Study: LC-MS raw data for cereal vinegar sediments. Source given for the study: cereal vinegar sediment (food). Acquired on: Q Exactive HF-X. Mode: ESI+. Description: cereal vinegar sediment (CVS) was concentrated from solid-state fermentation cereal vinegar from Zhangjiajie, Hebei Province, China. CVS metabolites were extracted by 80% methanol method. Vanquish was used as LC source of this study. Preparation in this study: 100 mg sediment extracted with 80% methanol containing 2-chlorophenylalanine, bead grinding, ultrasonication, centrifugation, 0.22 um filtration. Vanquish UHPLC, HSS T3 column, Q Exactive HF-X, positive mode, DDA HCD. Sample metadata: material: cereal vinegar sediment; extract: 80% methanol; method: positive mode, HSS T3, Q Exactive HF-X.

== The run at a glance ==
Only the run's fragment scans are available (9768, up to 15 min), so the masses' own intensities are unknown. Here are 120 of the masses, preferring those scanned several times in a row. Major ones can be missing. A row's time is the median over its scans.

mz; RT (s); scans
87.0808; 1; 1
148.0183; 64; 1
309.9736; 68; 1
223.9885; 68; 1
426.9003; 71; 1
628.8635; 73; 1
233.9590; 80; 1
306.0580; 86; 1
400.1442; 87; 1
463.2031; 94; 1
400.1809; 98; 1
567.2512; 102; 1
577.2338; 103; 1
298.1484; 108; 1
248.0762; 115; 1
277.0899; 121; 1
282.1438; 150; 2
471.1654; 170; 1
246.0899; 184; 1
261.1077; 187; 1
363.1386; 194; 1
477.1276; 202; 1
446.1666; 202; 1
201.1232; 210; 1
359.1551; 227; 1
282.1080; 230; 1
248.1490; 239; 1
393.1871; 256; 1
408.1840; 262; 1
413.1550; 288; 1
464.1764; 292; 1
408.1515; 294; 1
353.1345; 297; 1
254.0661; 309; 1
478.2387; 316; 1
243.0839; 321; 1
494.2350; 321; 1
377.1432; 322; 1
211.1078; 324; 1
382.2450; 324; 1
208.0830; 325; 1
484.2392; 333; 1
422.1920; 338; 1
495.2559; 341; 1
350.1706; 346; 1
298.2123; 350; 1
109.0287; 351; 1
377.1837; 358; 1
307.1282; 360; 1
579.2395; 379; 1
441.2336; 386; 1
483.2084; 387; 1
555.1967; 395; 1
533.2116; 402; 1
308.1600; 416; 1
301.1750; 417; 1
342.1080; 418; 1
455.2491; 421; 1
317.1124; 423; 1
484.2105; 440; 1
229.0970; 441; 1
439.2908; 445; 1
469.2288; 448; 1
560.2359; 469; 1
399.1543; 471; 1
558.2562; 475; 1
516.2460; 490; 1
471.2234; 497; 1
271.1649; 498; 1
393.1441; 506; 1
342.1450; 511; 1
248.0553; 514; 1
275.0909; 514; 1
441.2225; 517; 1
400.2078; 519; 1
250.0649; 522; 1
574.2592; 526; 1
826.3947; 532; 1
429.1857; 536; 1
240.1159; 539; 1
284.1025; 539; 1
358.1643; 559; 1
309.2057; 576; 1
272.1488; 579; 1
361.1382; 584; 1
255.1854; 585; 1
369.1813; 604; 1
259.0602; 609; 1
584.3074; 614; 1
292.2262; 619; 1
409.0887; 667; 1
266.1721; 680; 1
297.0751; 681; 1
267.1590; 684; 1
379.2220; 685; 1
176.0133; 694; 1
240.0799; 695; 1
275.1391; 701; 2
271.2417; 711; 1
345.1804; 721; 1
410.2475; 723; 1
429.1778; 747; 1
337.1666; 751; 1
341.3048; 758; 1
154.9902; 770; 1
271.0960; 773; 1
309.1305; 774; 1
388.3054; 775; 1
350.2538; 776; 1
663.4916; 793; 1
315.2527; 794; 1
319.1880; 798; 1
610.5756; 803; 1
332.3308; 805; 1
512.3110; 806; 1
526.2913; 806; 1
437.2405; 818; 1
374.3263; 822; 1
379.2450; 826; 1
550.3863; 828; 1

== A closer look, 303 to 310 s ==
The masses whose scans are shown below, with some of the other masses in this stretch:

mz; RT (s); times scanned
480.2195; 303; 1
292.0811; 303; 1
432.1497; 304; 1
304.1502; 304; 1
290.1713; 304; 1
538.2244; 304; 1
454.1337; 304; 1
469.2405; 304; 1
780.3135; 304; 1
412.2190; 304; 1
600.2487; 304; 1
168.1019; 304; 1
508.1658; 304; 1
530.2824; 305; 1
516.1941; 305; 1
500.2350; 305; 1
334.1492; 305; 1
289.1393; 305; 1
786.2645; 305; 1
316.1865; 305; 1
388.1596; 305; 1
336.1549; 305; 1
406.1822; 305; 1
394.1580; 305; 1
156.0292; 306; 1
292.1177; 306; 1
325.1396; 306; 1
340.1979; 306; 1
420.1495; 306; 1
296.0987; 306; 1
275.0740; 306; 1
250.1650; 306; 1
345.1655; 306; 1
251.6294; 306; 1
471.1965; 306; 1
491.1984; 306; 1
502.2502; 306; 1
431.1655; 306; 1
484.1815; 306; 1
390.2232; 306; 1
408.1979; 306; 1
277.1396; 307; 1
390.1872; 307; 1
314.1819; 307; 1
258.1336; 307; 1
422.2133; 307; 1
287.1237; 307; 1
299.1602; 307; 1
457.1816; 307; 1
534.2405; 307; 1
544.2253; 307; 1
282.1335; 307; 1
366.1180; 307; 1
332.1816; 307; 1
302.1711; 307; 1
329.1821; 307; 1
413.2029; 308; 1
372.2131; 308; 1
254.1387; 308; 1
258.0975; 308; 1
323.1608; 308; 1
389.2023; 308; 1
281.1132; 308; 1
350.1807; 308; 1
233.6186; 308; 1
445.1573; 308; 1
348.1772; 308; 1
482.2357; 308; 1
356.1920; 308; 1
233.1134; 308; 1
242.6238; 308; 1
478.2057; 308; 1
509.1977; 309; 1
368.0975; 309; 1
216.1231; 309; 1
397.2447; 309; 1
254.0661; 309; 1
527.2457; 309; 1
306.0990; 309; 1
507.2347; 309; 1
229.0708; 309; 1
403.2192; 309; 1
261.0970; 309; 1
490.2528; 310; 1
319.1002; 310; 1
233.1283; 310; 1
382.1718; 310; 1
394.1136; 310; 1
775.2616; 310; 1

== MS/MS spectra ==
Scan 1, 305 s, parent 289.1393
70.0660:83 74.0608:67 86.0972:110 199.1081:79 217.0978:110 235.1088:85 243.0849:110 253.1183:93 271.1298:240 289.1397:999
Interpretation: Composition C12H21N2O6+; not identified further.
Peak assignments:
  289.1397 precursor
  271.1298 C12H19N2O5+ (loss of H2O)
  235.1088 C12H15N2O3+ (loss of 3 H2O)
  217.0978 C12H13N2O2+
  199.1081 C9H15N2O3+ (loss of C3H6O3)
  86.0972 C5H12N+
  74.0608 C3H8NO+
  70.0660 C4H8N+

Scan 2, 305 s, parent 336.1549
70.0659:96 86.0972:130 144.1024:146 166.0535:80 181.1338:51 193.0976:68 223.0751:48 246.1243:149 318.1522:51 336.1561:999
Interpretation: Ion formula probably C16H22N3O5+. This spectrum alone may not be enough to confirm it.
Peak assignments:
  336.1561 precursor
  246.1243 C13H16N3O2+ (loss of C3H6O3)
  223.0751 C13H9N3O+•
  193.0976 C10H13N2O2+ (loss of C6H9NO3)
  181.1338 C10H17N2O+ (loss of C6H5NO4)
  166.0535 C11H6N2+•
  144.1024 C7H14NO2+ (loss of C9H8N2O3)
  86.0972 C5H12N+
  70.0659 C4H8N+

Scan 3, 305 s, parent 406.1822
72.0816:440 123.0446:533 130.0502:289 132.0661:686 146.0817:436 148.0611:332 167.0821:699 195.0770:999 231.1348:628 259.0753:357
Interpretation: Ranked ion formulas (unconfirmed): C17H32N3O4S2+ 0.14. Low-mass fragments fit 167.0821 C8H11N2O2+, 148.0611 C5H10NO4+, 146.0817 C6H12NO3+, 132.0661 C5H10NO3+, 130.0502 C5H8NO3+, 123.0446 C7H7O2+, 72.0816 C4H10N+.

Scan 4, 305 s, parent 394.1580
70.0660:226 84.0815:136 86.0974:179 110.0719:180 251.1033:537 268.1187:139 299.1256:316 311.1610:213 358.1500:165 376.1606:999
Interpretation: Low-mass fragments fit 110.0719 C5H8N3+, 84.0815 C5H10N+. Commonly read as 110.0719 (histidine immonium), though other structures fit.

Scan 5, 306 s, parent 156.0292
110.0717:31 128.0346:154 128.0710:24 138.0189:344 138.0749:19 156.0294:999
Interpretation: Likely formula C6H5NO4 ([M+H]+, ion C6H6NO4+).
Peak assignments:
  156.0294 precursor
  138.0189 C6H4NO3+ (loss of H2O)
  128.0346 C5H6NO3+ (loss of CO)

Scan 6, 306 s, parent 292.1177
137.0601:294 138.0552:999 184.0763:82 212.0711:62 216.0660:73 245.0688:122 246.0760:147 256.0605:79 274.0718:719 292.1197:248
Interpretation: Ion formula probably C15H18NO5+.
Peak assignments:
  292.1197 precursor
  245.0688 C13H11NO4+•
  216.0660 C12H10NO3+ (loss of C3H8O2)
  212.0711 C13H10NO2+
  184.0763 C12H10NO+ (loss of C3H8O4)
  138.0552 C7H8NO2+ (loss of C8H10O3)
  137.0601 C8H9O2+ (loss of C7H9NO3)

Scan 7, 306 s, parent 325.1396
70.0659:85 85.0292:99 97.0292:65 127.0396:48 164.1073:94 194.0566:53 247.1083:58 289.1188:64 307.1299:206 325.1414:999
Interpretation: Ion formula probably C15H21N2O6+.
Peak assignments:
  325.1414 precursor
  307.1299 C15H19N2O5+ (loss of H2O)
  289.1188 C15H17N2O4+ (loss of 2 H2O)
  247.1083 C13H15N2O3+ (loss of C2H6O3)
  164.1073 C10H14NO+ (loss of C5H7NO5)
  127.0396 C6H7O3+ (loss of C9H14N2O3)
  97.0292 C5H5O2+
  85.0292 C4H5O2+
  70.0659 C4H8N+

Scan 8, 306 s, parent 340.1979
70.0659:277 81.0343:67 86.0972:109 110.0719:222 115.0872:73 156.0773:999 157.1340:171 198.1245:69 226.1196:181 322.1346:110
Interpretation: Likely formula C15H25N5O4 ([M+H]+, ion C15H26N5O4+).
Peak assignments:
  226.1196 C10H16N3O3+ (loss of C5H10N2O)
  198.1245 C9H16N3O2+ (loss of C6H10N2O2)
  157.1340 C8H17N2O+ (loss of C7H9N3O3)
  156.0773 C6H10N3O2+ (loss of C9H16N2O2)
  115.0872 C5H11N2O+
  110.0719 C5H8N3+
  86.0972 C5H12N+
  81.0343 C5H5O+
  70.0659 C4H8N+

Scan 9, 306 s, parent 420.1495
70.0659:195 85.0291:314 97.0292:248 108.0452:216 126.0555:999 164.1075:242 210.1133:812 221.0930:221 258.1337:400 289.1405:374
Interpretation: Low-mass fragments fit 164.1075 C10H14NO+, 126.0555 C6H8NO2+, 108.0452 C6H6NO+, 97.0292 C5H5O2+, 85.0291 C4H5O2+, 70.0659 C4H8N+. Commonly read as 70.0659 (proline immonium), though other structures fit.

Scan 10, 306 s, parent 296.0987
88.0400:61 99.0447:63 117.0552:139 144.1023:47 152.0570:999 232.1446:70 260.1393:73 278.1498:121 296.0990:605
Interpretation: Ion formula probably C11H14N5O5+. Possibly formed in the source.
Peak assignments:
  296.0990 precursor
  152.0570 C5H6N5O+ (loss of C6H8O4)
  117.0552 C5H9O3+ (loss of C6H5N5O2)
  99.0447 C5H7O2+ (loss of C6H7N5O3)
  88.0400 C3H6NO2+

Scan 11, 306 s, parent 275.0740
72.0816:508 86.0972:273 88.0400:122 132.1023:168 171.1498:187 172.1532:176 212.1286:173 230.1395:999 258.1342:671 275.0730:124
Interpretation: Low-mass fragments fit 88.0400 C3H6NO2+, 72.0816 C4H10N+.

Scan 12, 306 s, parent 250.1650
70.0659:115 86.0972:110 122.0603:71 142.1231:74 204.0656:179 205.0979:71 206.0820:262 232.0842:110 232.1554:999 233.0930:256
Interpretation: Likely formula C11H23NO5 ([M+H]+, ion C11H24NO5+).
Peak assignments:
  232.1554 C11H22NO4+ (loss of H2O)
  142.1231 C8H16NO+ (loss of C3H8O4)
  122.0603 C7H8NO+
  86.0972 C5H12N+ (loss of C6H12O5)
  70.0659 C4H8N+ (loss of C7H16O5)

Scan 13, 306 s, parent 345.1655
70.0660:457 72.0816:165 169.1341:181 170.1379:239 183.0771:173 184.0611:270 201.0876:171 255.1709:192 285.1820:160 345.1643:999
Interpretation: Ion formula probably C15H25N2O7+. This ion alone may not settle the call.
Peak assignments:
  345.1643 precursor
  255.1709 C13H23N2O3+ (loss of C2H2O4)
  201.0876 C8H13N2O4+ (loss of C7H12O3)
  184.0611 C8H10NO4+ (loss of C7H15NO3)
  183.0771 C8H11N2O3+ (loss of C7H14O4)
  169.1341 C9H17N2O+ (loss of C6H8O6)
  72.0816 C4H10N+
  70.0660 C4H8N+

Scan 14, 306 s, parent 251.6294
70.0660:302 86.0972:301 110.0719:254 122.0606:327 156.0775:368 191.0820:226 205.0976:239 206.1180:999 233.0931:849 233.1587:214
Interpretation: Not annotated.

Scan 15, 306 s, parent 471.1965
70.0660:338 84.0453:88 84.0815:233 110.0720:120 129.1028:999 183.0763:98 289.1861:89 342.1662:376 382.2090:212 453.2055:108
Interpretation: Low-mass fragments fit 129.1028 C6H13N2O+, 110.0720 C5H8N3+, 84.0815 C5H10N+. Commonly read as 84.0815 (lysine or pipecolate immonium), though other structures fit.

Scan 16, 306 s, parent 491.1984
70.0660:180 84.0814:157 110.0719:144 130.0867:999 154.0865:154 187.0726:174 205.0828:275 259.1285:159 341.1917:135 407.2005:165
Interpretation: Low-mass fragments fit 154.0865 C8H12NO2+, 130.0867 C6H12NO2+, 110.0719 C5H8N3+, 84.0814 C5H10N+. Commonly read as 84.0814 (lysine or pipecolate immonium), though other structures fit.

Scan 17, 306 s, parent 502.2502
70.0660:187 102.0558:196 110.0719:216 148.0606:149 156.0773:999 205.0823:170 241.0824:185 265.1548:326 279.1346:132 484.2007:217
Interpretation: Ion formula probably C21H36N5O9+. This spectrum alone may not be enough to confirm it.
Peak assignments:
  279.1346 C14H19N2O4+
  241.0824 C10H13N2O5+
  205.0823 C7H13N2O5+
  156.0773 C6H10N3O2+
  148.0606 C5H10NO4+
  110.0719 C5H8N3+
  102.0558 C4H8NO2+
  70.0660 C4H8N+

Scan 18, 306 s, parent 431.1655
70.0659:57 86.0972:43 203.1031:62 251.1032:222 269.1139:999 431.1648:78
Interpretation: Ranked ion formulas (unconfirmed): C18H27N2O10+ 0.89. Top candidate: [M+H]+ of C18H26N2O10. Under C18H27N2O10+: peaks explained: 269.1139 C12H17N2O5+, 251.1032 C12H15N2O4+, 203.1031 C8H15N2O4+, 86.0972 C5H12N+, 70.0659 C4H8N+. Precursor loses C6H10O5 to 269.1139, C6H12O6 to 251.1032.

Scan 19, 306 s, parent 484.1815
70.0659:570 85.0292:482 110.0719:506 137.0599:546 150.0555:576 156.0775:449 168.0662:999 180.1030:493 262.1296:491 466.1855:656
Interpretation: Low-mass fragments fit 168.0662 C8H10NO3+, 156.0775 C6H10N3O2+, 110.0719 C5H8N3+, 85.0292 C4H5O2+, 70.0659 C4H8N+. Commonly read as 110.0719 (histidine immonium), 70.0659 (proline immonium), though other structures fit.

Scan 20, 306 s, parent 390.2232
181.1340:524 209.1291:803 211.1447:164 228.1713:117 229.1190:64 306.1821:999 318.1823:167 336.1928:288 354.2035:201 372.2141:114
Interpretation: Likely formula C17H31N3O7 ([M+H]+, ion C17H32N3O7+).
Peak assignments:
  372.2141 C17H30N3O6+ (loss of H2O)
  354.2035 C17H28N3O5+ (loss of 2 H2O)
  336.1928 C17H26N3O4+ (loss of 3 H2O)
  318.1823 C17H24N3O3+
  306.1821 C16H24N3O3+
  229.1190 C10H17N2O4+ (loss of C7H15NO3)
  228.1713 C11H22N3O2+ (loss of C6H10O5)
  211.1447 C11H19N2O2+ (loss of C6H13NO5)
  209.1291 C11H17N2O2+ (loss of C6H15NO5)
  181.1340 C10H17N2O+

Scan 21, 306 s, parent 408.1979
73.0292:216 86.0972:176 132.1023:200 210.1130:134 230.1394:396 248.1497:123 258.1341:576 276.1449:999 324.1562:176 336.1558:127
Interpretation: Ranked ion formulas (unconfirmed): C16H30N3O9+ 0.14. Low-mass fragments fit 132.1023 C6H14NO2+, 86.0972 C5H12N+, 73.0292 C3H5O2+. Commonly read as 86.0972 (leucine or isoleucine immonium), though other structures fit.

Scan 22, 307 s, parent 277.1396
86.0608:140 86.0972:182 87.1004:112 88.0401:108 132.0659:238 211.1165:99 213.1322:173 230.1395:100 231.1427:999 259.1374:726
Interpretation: Ion formula probably C11H21N2O6+. This ion alone may not settle the call. Some main peaks are unassigned, so the spectrum may be mixed.

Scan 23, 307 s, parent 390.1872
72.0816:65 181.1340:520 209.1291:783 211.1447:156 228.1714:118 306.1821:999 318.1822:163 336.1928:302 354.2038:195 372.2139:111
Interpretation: Ranked ion formulas (unconfirmed): C16H28N3O8+ 0.15. Low-mass fragments fit 72.0816 C4H10N+.

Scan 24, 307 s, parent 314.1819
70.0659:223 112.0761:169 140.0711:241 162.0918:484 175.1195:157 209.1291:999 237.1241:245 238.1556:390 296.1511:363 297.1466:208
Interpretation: Low-mass fragments fit 112.0761 C6H10NO+, 70.0659 C4H8N+. Commonly read as 70.0659 (proline immonium), though other structures fit.

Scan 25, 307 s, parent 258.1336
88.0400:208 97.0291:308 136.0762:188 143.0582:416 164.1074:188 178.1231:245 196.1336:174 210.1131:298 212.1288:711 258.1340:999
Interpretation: Composition C12H20NO5+; not identified further. Class: Carboxylic acids and derivatives.
Peak assignments:
  258.1340 precursor
  212.1288 C11H18NO3+ (loss of CH2O2)
  210.1131 C11H16NO3+ (loss of CH4O2)
  196.1336 C11H18NO2+ (loss of CH2O3)
  178.1231 C11H16NO+ (loss of CH4O4)
  164.1074 C10H14NO+ (loss of C2H6O4)
  136.0762 C8H10NO+ (loss of C4H10O4)
  97.0291 C5H5O2+ (loss of C7H15NO3)
  88.0400 C3H6NO2+ (loss of C9H14O3)

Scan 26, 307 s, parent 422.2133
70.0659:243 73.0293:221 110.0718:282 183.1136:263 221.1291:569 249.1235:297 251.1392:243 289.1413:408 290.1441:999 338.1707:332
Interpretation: Low-mass fragments fit 110.0718 C5H8N3+, 70.0659 C4H8N+. Commonly read as 110.0718 (histidine immonium), 70.0659 (proline immonium), though other structures fit.

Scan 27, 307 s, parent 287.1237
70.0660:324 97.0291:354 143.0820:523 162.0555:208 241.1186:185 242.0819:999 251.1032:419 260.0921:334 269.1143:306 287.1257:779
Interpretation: Ion formula probably C12H19N2O6+.
Peak assignments:
  287.1257 precursor
  269.1143 C12H17N2O5+ (loss of H2O)
  251.1032 C12H15N2O4+ (loss of 2 H2O)
  241.1186 C11H17N2O4+ (loss of CH2O2)
  162.0555 C9H8NO2+
  143.0820 C6H11N2O2+ (loss of C6H8O4)
  97.0291 C5H5O2+ (loss of C7H14N2O4)
  70.0660 C4H8N+

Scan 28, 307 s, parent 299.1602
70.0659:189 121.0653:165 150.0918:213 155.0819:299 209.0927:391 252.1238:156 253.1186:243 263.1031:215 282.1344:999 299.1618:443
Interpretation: Composition C14H23N2O5+; not identified further.
Peak assignments:
  299.1618 precursor
  282.1344 C14H20NO5+ (loss of NH3)
  253.1186 C12H17N2O4+ (loss of C2H6O)
  252.1238 C13H18NO4+ (loss of CH5NO)
  209.0927 C10H13N2O3+ (loss of C4H10O2)
  155.0819 C7H11N2O2+ (loss of C7H12O3)
  150.0918 C9H12NO+ (loss of C5H11NO4)
  121.0653 C8H9O+ (loss of C6H14N2O4)
  70.0659 C4H8N+

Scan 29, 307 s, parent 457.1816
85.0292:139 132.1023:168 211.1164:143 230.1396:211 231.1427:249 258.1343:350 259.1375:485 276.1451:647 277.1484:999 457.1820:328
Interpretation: Low-mass fragments fit 132.1023 C6H14NO2+, 85.0292 C4H5O2+.

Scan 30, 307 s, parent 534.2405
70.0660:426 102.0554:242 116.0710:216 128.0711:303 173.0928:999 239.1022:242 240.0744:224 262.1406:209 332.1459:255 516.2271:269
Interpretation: Ranked ion formulas (unconfirmed): C21H36N5O11+ 0.16. Low-mass fragments fit 173.0928 C7H13N2O3+, 128.0711 C6H10NO2+, 116.0710 C5H10NO2+, 102.0554 C4H8NO2+, 70.0660 C4H8N+. Commonly read as 70.0660 (proline immonium), though other structures fit.

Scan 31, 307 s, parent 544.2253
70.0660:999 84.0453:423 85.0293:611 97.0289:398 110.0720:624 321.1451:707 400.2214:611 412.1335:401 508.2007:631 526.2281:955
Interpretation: Low-mass fragments fit 110.0720 C5H8N3+, 97.0289 C5H5O2+, 85.0293 C4H5O2+, 84.0453 C4H6NO+. Commonly read as 110.0720 (histidine immonium), 84.0453 (glutamate or glutamine fragment), though other structures fit.

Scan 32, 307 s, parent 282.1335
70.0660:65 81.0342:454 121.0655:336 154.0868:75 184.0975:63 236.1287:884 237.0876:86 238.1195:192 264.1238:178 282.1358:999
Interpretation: Composition C14H20NO5+; not identified further.
Peak assignments:
  282.1358 precursor
  264.1238 C14H18NO4+ (loss of H2O)
  236.1287 C13H18NO3+ (loss of CH2O2)
  184.0975 C9H14NO3+ (loss of C5H6O2)
  154.0868 C8H12NO2+ (loss of C6H8O3)
  121.0655 C8H9O+ (loss of C6H11NO4)
  81.0342 C5H5O+
  70.0660 C4H8N+

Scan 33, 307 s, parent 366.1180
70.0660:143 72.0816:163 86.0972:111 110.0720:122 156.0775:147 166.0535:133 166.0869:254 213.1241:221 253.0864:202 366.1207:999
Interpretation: Low-mass fragments fit 156.0775 C6H10N3O2+, 110.0720 C5H8N3+, 86.0972 C5H12N+, 70.0660 C4H8N+. Commonly read as 110.0720 (histidine immonium), 86.0972 (leucine or isoleucine immonium), 70.0660 (proline immonium), though other structures fit.

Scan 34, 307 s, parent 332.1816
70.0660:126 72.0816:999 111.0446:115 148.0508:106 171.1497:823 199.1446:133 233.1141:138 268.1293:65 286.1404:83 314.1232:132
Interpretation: Likely formula C14H25N3O6 ([M+H]+, ion C14H26N3O6+). Class: Polypeptides.
Peak assignments:
  286.1404 C12H20N3O5+ (loss of C2H6O)
  268.1293 C12H18N3O4+
  233.1141 C9H17N2O5+ (loss of C5H9NO)
  199.1446 C10H19N2O2+ (loss of C4H7NO4)
  171.1497 C9H19N2O+ (loss of C5H7NO5)
  148.0508 C7H6N3O+
  111.0446 C6H7O2+
  72.0816 C4H10N+
  70.0660 C4H8N+
Candidates for C14H25N3O6 [M+H]+, with the chance of each:
  Val-Val-Asp, CC(C)C(N)C(=O)NC(C(=O)NC(CC(=O)O)C(=O)O)C(C)C (48%)
  not listed (52%)

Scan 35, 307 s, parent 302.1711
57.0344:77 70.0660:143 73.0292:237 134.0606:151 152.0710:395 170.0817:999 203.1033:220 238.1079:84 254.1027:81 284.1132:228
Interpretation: Composition C13H24N3O5+; not identified further.
Peak assignments:
  238.1079 C12H16NO4+
  203.1033 C8H15N2O4+ (loss of C5H9NO)
  170.0817 C8H12NO3+ (loss of C5H12N2O2)
  152.0710 C8H10NO2+ (loss of C5H14N2O3)
  134.0606 C8H8NO+
  73.0292 C3H5O2+
  70.0660 C4H8N+
  57.0344 C3H5O+

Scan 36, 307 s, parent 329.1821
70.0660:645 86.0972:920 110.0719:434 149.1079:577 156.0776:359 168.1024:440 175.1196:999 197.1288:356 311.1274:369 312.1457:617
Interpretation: Low-mass fragments fit 156.0776 C6H10N3O2+, 149.1079 C9H13N2+, 110.0719 C5H8N3+, 86.0972 C5H12N+. Commonly read as 110.0719 (histidine immonium), 86.0972 (leucine or isoleucine immonium), though other structures fit.

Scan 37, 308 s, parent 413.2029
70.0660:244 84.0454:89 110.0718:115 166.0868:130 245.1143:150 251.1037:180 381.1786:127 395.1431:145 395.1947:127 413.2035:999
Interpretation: Precursor loses H2O to 395.1947, CH4O to 381.1786. Low-mass fragments fit 110.0718 C5H8N3+. Commonly read as 110.0718 (histidine immonium), though other structures fit.

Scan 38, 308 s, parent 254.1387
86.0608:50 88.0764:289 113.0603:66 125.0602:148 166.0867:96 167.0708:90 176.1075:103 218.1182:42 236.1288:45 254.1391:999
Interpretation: Composition C13H20NO4+; not identified further.
Peak assignments:
  254.1391 precursor
  236.1288 C13H18NO3+ (loss of H2O)
  218.1182 C13H16NO2+ (loss of 2 H2O)
  176.1075 C11H14NO+ (loss of C2H6O3)
  167.0708 C9H11O3+ (loss of C4H9NO)
  166.0867 C9H12NO2+ (loss of C4H8O2)
  125.0602 C7H9O2+ (loss of C6H11NO2)
  113.0603 C6H9O2+ (loss of C7H11NO2)
  88.0764 C4H10NO+ (loss of C9H10O3)
  86.0608 C4H8NO+ (loss of C9H12O3)

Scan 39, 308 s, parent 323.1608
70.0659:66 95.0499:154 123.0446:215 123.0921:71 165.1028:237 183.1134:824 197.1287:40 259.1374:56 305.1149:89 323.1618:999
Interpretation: Ion formula probably C16H23N2O5+. A better scan would help confirm this.
Peak assignments:
  323.1618 precursor
  197.1287 C10H17N2O2+ (loss of C6H6O3)
  183.1134 C9H15N2O2+ (loss of C7H8O3)
  165.1028 C9H13N2O+ (loss of C7H10O4)
  123.0921 C7H11N2+
  123.0446 C7H7O2+
  95.0499 C6H7O+
  70.0659 C4H8N+

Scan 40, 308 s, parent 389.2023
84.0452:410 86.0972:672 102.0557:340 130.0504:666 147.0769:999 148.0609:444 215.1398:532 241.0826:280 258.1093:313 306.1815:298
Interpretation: Likely formula C16H28N4O7 ([M+H]+, ion C16H29N4O7+).
Peak assignments:
  258.1093 C10H16N3O5+ (loss of C6H13NO2)
  241.0826 C10H13N2O5+ (loss of C6H16N2O2)
  215.1398 C10H19N2O3+ (loss of C6H10N2O4)
  148.0609 C5H10NO4+
  147.0769 C5H11N2O3+
  130.0504 C5H8NO3+
  102.0557 C4H8NO2+
  86.0972 C5H12N+
  84.0452 C4H6NO+
Candidates for C16H28N4O7 [M+H]+, with the chance of each:
  Glu-Gln-Leu, CC(C)CC(NC(=O)C(CCC(N)=O)NC(=O)C(N)CCC(=O)O)C(=O)O (5%)
  Leu-Glu-Gln, CC(C)CC(N)C(=O)NC(CCC(=O)O)C(=O)NC(CCC(N)=O)C(=O)O (5%)
  not listed (90%)

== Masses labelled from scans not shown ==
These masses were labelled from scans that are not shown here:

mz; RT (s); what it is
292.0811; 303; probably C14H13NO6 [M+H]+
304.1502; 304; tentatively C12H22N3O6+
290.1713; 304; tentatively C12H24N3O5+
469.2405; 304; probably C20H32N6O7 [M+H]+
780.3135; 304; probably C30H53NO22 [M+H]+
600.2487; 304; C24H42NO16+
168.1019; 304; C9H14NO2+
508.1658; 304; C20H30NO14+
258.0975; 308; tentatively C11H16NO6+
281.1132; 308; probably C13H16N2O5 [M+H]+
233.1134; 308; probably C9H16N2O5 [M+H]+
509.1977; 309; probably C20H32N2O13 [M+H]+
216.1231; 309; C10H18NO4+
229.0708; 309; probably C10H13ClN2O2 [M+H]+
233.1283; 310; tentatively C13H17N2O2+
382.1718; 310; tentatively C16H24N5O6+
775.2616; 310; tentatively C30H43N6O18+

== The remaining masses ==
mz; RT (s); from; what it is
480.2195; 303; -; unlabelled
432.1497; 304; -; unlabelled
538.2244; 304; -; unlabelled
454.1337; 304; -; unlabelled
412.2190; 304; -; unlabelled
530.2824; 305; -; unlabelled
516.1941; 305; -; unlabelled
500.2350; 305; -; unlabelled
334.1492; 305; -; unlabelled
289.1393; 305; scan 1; C12H21N2O6+
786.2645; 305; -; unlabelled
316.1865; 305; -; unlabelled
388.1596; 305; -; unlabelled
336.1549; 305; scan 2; tentatively C16H22N3O5+
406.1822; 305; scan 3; unlabelled
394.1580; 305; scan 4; unlabelled
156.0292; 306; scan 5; probably C6H5NO4 [M+H]+
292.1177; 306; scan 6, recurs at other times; tentatively C15H18NO5+ (perhaps background, or a peak's tail)
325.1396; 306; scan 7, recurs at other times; tentatively C15H21N2O6+ (perhaps background, or a peak's tail)
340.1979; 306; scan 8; probably C15H25N5O4 [M+H]+
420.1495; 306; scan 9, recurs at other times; unlabelled (perhaps background, or a peak's tail)
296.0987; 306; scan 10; tentatively C11H14N5O5+
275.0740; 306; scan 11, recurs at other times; unlabelled (perhaps background, or a peak's tail)
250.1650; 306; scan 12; probably C11H23NO5 [M+H]+
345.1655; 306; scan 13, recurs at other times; tentatively C15H25N2O7+ (perhaps background, or a peak's tail)
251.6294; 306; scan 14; unlabelled
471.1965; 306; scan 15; unlabelled
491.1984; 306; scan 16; unlabelled
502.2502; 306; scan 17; tentatively C21H36N5O9+
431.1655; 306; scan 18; unlabelled
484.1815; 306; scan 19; unlabelled
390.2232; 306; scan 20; probably C17H31N3O7 [M+H]+
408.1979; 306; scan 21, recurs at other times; unlabelled (perhaps background, or a peak's tail)
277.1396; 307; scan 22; tentatively C11H21N2O6+ (the spectrum may be mixed)
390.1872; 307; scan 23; unlabelled
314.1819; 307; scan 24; unlabelled
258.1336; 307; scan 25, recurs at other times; C12H20NO5+ (perhaps background, or a peak's tail)
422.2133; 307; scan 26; unlabelled
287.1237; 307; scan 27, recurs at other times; tentatively C12H19N2O6+ (perhaps background, or a peak's tail)
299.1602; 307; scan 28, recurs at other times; C14H23N2O5+ (perhaps background, or a peak's tail)
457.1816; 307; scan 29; unlabelled
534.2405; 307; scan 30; unlabelled
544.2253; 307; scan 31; unlabelled
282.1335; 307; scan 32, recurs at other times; C14H20NO5+ (perhaps background, or a peak's tail)
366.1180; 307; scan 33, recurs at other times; unlabelled (perhaps background, or a peak's tail)
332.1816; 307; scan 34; probably C14H25N3O6 [M+H]+
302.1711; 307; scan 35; C13H24N3O5+
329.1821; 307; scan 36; unlabelled
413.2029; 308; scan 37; unlabelled
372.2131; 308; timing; probably [M+H-H2O]+ of the molecule that gives 390.2232 (C17H31N3O7)
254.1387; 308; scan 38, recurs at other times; C13H20NO4+ (perhaps background, or a peak's tail)
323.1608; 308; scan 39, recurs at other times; tentatively C16H23N2O5+ (perhaps background, or a peak's tail)
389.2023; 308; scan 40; probably C16H28N4O7 [M+H]+
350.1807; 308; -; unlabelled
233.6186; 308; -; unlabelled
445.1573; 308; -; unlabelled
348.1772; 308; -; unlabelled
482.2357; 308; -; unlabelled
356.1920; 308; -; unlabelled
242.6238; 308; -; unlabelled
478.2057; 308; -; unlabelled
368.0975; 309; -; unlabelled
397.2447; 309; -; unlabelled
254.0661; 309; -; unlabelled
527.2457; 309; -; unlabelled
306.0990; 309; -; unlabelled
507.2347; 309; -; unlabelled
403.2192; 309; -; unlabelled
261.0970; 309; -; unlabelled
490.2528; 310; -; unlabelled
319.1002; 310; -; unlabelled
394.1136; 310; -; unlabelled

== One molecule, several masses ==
- At 306 s, 2 masses probably come from one molecule, C17H31N3O7: 390.2232 [M+H]+ and 372.2131 [M+H-H2O]+.